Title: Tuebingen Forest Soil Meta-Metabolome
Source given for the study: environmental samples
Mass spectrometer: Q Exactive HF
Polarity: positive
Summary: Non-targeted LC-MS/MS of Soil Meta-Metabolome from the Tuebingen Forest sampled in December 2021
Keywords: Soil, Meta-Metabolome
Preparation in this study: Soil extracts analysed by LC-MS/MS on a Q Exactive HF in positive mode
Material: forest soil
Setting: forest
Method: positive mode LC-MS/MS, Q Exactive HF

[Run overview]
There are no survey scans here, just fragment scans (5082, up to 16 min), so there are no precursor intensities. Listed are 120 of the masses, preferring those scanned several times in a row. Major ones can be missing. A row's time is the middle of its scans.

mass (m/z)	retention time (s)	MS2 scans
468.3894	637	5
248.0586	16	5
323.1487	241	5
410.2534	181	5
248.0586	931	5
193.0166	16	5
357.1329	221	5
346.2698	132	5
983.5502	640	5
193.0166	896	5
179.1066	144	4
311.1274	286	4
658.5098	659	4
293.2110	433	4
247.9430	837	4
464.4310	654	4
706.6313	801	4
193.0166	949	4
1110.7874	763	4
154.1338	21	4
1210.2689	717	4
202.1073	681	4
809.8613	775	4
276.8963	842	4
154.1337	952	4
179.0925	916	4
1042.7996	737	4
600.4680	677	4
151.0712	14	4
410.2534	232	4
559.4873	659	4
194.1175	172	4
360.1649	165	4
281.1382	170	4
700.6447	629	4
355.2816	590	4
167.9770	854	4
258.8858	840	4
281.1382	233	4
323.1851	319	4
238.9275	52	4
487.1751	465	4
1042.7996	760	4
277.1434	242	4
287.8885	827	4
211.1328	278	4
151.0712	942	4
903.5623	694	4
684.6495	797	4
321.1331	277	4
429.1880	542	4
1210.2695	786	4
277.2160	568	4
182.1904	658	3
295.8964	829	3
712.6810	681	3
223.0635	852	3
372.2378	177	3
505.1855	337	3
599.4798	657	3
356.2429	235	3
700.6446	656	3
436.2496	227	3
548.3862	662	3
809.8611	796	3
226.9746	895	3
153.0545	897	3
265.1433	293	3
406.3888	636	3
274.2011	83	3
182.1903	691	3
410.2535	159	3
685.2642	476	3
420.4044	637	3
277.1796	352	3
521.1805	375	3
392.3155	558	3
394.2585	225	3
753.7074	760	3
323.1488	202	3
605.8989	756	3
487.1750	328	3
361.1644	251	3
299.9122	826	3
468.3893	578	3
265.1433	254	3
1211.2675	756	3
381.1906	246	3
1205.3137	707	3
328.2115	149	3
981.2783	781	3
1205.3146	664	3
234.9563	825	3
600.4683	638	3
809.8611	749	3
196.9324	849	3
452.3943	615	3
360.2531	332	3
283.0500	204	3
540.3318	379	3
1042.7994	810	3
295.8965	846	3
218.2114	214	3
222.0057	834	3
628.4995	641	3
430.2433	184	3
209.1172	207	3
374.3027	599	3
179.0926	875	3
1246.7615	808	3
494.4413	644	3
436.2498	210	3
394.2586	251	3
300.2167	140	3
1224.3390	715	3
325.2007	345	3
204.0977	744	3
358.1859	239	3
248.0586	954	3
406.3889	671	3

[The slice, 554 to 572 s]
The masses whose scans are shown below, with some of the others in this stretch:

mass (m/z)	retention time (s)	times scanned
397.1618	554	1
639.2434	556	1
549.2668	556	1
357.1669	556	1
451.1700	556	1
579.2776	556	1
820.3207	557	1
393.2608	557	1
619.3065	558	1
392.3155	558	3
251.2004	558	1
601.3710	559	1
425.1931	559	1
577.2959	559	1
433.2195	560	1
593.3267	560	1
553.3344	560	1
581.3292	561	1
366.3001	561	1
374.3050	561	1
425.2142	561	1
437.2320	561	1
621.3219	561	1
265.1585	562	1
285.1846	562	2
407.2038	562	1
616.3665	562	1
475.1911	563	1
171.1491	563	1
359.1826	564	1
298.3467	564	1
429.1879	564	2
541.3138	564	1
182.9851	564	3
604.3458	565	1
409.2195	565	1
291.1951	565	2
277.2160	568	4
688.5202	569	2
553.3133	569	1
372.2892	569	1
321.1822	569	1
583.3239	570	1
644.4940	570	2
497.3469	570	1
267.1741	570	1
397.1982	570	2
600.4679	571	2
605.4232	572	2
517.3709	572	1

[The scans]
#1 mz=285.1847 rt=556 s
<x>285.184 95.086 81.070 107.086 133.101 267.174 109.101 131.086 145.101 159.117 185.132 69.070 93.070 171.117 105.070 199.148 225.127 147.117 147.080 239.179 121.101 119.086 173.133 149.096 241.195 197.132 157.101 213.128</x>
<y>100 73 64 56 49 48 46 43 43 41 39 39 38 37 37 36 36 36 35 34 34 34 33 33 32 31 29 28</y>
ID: Composition C19H25O2+; not identified further. (p = 1.00).
Peak formulas, by exact mass: 285.184 C19H25O2+ precursor; 267.174 C19H23O+ (loss of H2O); 241.195 C18H25+ (loss of CO2); 225.127 C16H17O+ (loss of C3H8O); 213.128 C15H17O+ (loss of C4H8O); 199.148 C15H19+ (loss of C4H6O2); 197.132 C15H17+ (loss of C4H8O2); 185.132 C14H17+; 173.133 C13H17+; 171.117 C13H15+; 157.101 C12H13+; 119.086 C9H11+; 109.101 C8H13+; 107.086 C8H11+; 105.070 C8H9+; 95.086 C7H11+; 93.070 C7H9+; 81.070 C6H9+; 69.070 C5H9+

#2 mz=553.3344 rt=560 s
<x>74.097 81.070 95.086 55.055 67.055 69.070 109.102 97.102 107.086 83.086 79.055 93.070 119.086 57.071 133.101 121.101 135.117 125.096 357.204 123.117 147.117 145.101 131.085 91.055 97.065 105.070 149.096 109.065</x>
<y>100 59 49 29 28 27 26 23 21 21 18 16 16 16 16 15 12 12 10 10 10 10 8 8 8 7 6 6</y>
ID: By mass alone: 135.117 C10H15+, 125.096 C8H13O+, 123.117 C9H15+, 119.086 C9H11+, 109.102 C8H13+, 109.065 C7H9O+, 107.086 C8H11+, 105.070 C8H9+, 97.102 C7H13+, 97.065 C6H9O+, 95.086 C7H11+, 93.070 C7H9+, 91.055 C7H7+, 83.086 C6H11+, 81.070 C6H9+, 79.055 C6H7+, 74.097 C4H12N+. No formula scored well. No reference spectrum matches.

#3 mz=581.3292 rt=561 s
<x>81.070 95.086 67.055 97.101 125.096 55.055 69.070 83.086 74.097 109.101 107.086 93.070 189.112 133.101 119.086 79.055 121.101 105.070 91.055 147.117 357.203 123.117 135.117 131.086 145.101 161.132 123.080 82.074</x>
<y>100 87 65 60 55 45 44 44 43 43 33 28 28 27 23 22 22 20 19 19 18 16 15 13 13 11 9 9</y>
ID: By mass alone: 161.132 C12H17+, 135.117 C10H15+, 125.096 C8H13O+, 123.117 C9H15+, 123.080 C8H11O+, 119.086 C9H11+, 109.101 C8H13+, 107.086 C8H11+, 105.070 C8H9+, 97.101 C7H13+, 95.086 C7H11+, 93.070 C7H9+, 91.055 C7H7+, 83.086 C6H11+, 81.070 C6H9+, 79.055 C6H7+, 74.097 C4H12N+, 69.070 C5H9+, 67.055 C5H7+. Commonly read as 91.055 (benzyl or tropylium), though other structures fit. No formula scored well. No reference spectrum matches.

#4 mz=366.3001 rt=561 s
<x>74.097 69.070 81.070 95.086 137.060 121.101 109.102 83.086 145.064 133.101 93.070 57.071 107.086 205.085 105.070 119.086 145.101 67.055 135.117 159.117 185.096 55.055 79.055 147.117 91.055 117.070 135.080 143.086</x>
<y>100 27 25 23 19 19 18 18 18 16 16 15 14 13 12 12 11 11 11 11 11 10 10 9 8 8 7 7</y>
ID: Composition C22H40NO3+; not identified further. (p = 0.99).
Peak formulas, by exact mass: 185.096 C13H13O+; 145.064 C10H9O+; 143.086 C11H11+; 137.060 C8H9O2+; 135.117 C10H15+; 135.080 C9H11O+; 119.086 C9H11+; 117.070 C9H9+; 109.102 C8H13+; 107.086 C8H11+; 105.070 C8H9+; 95.086 C7H11+; 93.070 C7H9+; 91.055 C7H7+; 83.086 C6H11+; 81.070 C6H9+; 79.055 C6H7+; 69.070 C5H9+; 67.055 C5H7+; 57.071 C4H9+; 55.055 C4H7+

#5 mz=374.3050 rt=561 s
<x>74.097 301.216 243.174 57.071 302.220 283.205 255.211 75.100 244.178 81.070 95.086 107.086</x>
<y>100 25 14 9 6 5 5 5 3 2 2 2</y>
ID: Composition C24H40NO2+; not identified further. This scan alone may not settle the call. (p = 0.96).
Peak formulas, by exact mass: 301.216 C20H29O2+ (loss of C4H11N); 255.211 C19H27+; 243.174 C17H23O+; 74.097 C4H12N+; 57.071 C4H9+

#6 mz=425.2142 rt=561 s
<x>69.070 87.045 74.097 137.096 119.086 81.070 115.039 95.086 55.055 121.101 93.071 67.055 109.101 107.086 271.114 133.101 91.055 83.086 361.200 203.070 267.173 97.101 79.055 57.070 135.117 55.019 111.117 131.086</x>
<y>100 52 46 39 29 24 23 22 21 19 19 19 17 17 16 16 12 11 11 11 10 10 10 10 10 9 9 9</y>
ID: Precursor loses CH2O2 + H2O to 361.200. By mass alone: 137.096 C9H13O+, 135.117 C10H15+, 119.086 C9H11+, 115.039 C5H7O3+, 111.117 C8H15+, 109.101 C8H13+, 107.086 C8H11+, 97.101 C7H13+, 95.086 C7H11+, 91.055 C7H7+, 87.045 C4H7O2+, 83.086 C6H11+, 81.070 C6H9+, 79.055 C6H7+, 74.097 C4H12N+, 67.055 C5H7+, 57.070 C4H9+. No formula scored well. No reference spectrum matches.

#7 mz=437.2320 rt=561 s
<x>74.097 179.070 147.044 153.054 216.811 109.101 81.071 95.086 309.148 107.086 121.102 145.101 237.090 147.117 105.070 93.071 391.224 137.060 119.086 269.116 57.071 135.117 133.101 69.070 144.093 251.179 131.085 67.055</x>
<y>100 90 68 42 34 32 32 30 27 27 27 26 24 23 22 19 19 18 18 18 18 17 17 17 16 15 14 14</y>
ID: By mass alone: 153.054 C8H9O3+, 137.060 C8H9O2+, 135.117 C10H15+, 119.086 C9H11+, 109.101 C8H13+, 107.086 C8H11+, 105.070 C8H9+, 95.086 C7H11+, 93.071 C7H9+, 69.070 C5H9+, 67.055 C5H7+. No formula scored well. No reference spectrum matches.

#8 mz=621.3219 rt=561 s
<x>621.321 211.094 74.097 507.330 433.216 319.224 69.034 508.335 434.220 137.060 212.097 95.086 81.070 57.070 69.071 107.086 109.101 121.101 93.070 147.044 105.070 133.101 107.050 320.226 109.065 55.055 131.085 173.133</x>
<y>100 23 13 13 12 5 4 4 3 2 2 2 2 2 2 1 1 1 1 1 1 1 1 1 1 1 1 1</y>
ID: By mass alone: 137.060 C8H9O2+, 109.101 C8H13+, 107.086 C8H11+, 95.086 C7H11+, 93.070 C7H9+, 81.070 C6H9+, 74.097 C4H12N+, 69.034 C4H5O+. No formula scored well. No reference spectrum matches.

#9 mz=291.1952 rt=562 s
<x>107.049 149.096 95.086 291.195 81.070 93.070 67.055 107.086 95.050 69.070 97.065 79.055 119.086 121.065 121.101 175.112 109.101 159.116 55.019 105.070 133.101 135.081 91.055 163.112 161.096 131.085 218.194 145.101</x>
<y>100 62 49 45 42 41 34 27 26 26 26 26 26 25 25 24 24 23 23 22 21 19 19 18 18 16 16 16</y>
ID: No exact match. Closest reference: FA 18:3;O2 ([M+H-H2O]+ 293.2111), shifted by -2.0157 (-H2). That gives C18H27O3+. The formula is firmer than the structure.
Peak formulas, by exact mass: 291.195 C18H27O3+ precursor; 175.112 C12H15O+; 163.112 C11H15O+; 161.096 C11H13O+; 135.081 C9H11O+; 121.065 C8H9O+; 119.086 C9H11+; 109.101 C8H13+; 107.086 C8H11+; 107.049 C7H7O+; 105.070 C8H9+; 97.065 C6H9O+; 95.086 C7H11+; 95.050 C6H7O+; 93.070 C7H9+; 91.055 C7H7+; 81.070 C6H9+; 79.055 C6H7+; 69.070 C5H9+; 67.055 C5H7+; 55.019 C3H3O+

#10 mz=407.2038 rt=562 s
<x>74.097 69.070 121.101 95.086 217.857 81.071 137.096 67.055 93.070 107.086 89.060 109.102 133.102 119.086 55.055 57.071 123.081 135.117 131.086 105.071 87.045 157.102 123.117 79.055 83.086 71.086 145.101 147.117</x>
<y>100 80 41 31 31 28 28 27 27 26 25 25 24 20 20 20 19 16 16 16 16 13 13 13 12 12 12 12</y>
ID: By mass alone: 157.102 C12H13+, 137.096 C9H13O+, 135.117 C10H15+, 123.117 C9H15+, 123.081 C8H11O+, 119.086 C9H11+, 109.102 C8H13+, 107.086 C8H11+, 95.086 C7H11+, 93.070 C7H9+, 89.060 C4H9O2+, 87.045 C4H7O2+, 79.055 C6H7+, 74.097 C4H12N+, 67.055 C5H7+. Commonly read as 89.060 (polyethylene glycol unit), though other structures fit. No formula scored well. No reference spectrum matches.

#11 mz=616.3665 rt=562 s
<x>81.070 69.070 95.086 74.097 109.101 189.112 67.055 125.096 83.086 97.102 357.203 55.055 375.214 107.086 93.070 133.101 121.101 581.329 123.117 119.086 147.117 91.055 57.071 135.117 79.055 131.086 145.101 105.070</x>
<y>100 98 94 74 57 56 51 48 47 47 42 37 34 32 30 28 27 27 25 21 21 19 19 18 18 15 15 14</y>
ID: By mass alone: 135.117 C10H15+, 125.096 C8H13O+, 123.117 C9H15+, 119.086 C9H11+, 109.101 C8H13+, 107.086 C8H11+, 105.070 C8H9+, 97.102 C7H13+, 95.086 C7H11+, 93.070 C7H9+, 91.055 C7H7+, 83.086 C6H11+, 81.070 C6H9+, 79.055 C6H7+, 74.097 C4H12N+. Commonly read as 91.055 (benzyl or tropylium), though other structures fit. No formula scored well. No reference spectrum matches.

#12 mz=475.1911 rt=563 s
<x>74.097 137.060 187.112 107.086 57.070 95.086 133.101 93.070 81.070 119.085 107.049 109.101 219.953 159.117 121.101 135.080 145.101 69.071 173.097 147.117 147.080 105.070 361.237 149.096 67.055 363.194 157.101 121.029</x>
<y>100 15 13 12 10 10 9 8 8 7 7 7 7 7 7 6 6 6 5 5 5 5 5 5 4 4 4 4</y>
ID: By mass alone: 137.060 C8H9O2+, 119.085 C9H11+, 109.101 C8H13+, 107.086 C8H11+, 107.049 C7H7O+, 95.086 C7H11+, 93.070 C7H9+, 81.070 C6H9+, 74.097 C4H12N+. Candidate ion formulas, none certain: C20H31N2O11+, score 0.10. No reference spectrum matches.

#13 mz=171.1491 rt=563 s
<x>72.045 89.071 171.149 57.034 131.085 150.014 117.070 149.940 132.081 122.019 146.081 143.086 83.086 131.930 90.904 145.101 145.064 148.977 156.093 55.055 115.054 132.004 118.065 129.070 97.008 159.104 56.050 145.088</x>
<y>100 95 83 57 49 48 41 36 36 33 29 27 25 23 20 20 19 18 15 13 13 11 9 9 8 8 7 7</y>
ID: Ion C9H19N2O+, likely [M+H]+ of C9H18N2O; structure open.

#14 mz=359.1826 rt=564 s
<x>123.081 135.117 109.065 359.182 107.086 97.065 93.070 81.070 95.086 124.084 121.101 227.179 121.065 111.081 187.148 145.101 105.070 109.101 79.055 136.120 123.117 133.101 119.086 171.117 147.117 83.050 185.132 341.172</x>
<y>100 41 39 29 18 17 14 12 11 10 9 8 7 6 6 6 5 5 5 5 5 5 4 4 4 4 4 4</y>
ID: Ion formula probably C19H28NaO5+. Another ion of the same compound would help confirm this. (p = 0.88).
Peak formulas, by exact mass: 359.182 C19H28NaO5+ precursor; 227.179 C17H23+; 187.148 C14H19+; 171.117 C13H15+; 135.117 C10H15+; 123.117 C9H15+; 123.081 C8H11O+; 121.065 C8H9O+; 119.086 C9H11+; 111.081 C7H11O+; 109.101 C8H13+; 109.065 C7H9O+; 107.086 C8H11+; 105.070 C8H9+; 97.065 C6H9O+; 95.086 C7H11+; 93.070 C7H9+; 81.070 C6H9+; 79.055 C6H7+

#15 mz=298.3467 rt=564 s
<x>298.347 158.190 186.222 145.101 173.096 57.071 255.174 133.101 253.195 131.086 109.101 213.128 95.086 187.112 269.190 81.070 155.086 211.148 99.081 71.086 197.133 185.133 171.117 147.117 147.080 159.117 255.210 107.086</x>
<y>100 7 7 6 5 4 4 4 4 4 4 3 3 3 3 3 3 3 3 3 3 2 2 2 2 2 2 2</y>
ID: Composition C20H44N+; not identified further.

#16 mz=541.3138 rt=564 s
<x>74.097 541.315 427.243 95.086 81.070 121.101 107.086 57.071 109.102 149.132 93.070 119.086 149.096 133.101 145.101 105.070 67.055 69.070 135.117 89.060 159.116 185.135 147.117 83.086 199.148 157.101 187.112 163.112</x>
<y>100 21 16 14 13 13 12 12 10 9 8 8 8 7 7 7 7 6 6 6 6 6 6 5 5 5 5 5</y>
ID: Ion formula probably C30H46NaO7+. Another ion of the same compound would help confirm this.

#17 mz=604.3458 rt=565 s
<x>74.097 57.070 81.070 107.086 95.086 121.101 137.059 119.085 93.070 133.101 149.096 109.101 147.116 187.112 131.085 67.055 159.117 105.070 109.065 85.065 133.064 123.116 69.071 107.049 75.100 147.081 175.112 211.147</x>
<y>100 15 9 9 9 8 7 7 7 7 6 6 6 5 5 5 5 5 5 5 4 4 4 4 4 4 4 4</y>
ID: By mass alone: 119.085 C9H11+, 109.101 C8H13+, 107.086 C8H11+, 95.086 C7H11+, 93.070 C7H9+, 81.070 C6H9+, 74.097 C4H12N+. No formula scored well. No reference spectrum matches.

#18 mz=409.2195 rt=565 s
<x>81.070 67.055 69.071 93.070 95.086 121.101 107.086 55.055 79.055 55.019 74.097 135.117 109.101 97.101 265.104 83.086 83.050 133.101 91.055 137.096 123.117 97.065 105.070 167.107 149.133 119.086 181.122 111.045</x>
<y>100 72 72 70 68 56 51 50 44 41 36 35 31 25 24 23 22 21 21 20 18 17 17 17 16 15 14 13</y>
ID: Ion formula probably C20H34NaO7+. This spectrum alone may not be enough to confirm it. (p = 0.52).
Peak formulas, by exact mass: 265.104 C12H18NaO5+; 181.122 C11H17O2+; 167.107 C10H15O2+; 149.133 C11H17+; 137.096 C9H13O+; 135.117 C10H15+; 123.117 C9H15+; 119.086 C9H11+; 111.045 C6H7O2+; 109.101 C8H13+; 107.086 C8H11+; 105.070 C8H9+; 97.101 C7H13+; 97.065 C6H9O+; 95.086 C7H11+; 93.070 C7H9+; 91.055 C7H7+; 83.086 C6H11+; 83.050 C5H7O+; 81.070 C6H9+; 79.055 C6H7+; 69.071 C5H9+; 67.055 C5H7+; 55.055 C4H7+; 55.019 C3H3O+

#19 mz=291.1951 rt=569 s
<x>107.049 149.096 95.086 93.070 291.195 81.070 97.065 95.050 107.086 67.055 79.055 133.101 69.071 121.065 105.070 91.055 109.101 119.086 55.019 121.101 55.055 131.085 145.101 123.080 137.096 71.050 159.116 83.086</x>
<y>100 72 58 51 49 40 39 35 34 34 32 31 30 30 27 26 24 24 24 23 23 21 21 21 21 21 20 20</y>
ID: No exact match. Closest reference: FA 18:3;O2 ([M+H-H2O]+ 293.2111), shifted by -2.0157 (-H2). Ion formula C18H27O3+. The link is tentative.
Peak formulas, by exact mass: 291.195 C18H27O3+ precursor; 137.096 C9H13O+; 123.080 C8H11O+; 121.065 C8H9O+; 119.086 C9H11+; 109.101 C8H13+; 107.086 C8H11+; 107.049 C7H7O+; 105.070 C8H9+; 97.065 C6H9O+; 95.086 C7H11+; 95.050 C6H7O+; 93.070 C7H9+; 91.055 C7H7+; 83.086 C6H11+; 81.070 C6H9+; 79.055 C6H7+; 71.050 C4H7O+; 69.071 C5H9+; 67.055 C5H7+; 55.055 C4H7+; 55.019 C3H3O+

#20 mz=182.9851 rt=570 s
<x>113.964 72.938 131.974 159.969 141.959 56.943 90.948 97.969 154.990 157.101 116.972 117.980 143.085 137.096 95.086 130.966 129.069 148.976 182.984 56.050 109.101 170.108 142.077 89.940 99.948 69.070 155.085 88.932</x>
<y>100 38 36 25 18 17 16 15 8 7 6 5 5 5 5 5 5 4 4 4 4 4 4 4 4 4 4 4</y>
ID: Likely inorganic or metal-containing ion. (p = 0.80)

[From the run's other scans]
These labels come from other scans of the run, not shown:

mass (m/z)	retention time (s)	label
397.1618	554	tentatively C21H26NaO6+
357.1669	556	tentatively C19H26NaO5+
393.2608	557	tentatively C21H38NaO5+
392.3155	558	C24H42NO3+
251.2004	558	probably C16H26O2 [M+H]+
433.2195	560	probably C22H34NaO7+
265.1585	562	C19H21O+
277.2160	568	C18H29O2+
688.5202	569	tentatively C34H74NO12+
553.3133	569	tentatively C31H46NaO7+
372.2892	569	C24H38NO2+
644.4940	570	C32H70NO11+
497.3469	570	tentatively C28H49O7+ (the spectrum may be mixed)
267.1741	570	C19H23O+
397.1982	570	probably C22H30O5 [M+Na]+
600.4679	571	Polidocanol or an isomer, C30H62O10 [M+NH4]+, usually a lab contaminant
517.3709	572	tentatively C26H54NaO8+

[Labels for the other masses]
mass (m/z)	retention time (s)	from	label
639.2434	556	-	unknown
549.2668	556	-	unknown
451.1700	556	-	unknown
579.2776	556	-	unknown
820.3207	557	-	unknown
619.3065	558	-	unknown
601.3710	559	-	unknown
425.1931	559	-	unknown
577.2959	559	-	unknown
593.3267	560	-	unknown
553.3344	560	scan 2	unknown
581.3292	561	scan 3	unknown
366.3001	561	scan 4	C22H40NO3+
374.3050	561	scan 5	probably C24H40NO2+
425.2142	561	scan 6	unknown
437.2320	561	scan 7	unknown
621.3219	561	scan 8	unknown
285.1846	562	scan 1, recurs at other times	C19H25O2+ (perhaps background, or a peak's tail)
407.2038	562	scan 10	unknown
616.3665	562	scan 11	unknown
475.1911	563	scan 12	unknown
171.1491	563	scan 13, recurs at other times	probably C9H18N2O [M+H]+ (perhaps background, or a peak's tail)
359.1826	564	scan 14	tentatively C19H28NaO5+
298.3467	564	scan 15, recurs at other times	probably C20H44N+ (perhaps background, or a peak's tail)
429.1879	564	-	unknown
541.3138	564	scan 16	tentatively C30H46NaO7+
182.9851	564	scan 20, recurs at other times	probably an inorganic or metal-containing ion (perhaps background, or a peak's tail)
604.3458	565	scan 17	unknown
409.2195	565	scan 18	tentatively C20H34NaO7+
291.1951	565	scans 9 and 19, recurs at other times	C18H27O3+ (perhaps background, or a peak's tail)
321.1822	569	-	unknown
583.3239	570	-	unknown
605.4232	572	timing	probably [M+Na]+ of the molecule that gives 600.4679 (Polidocanol or an isomer), usually a lab contaminant

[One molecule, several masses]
- At 571 s, 2 masses probably come from one molecule, Polidocanol or an isomer (C30H62O10), usually a lab contaminant: 600.4679 [M+NH4]+ and 605.4232 [M+Na]+.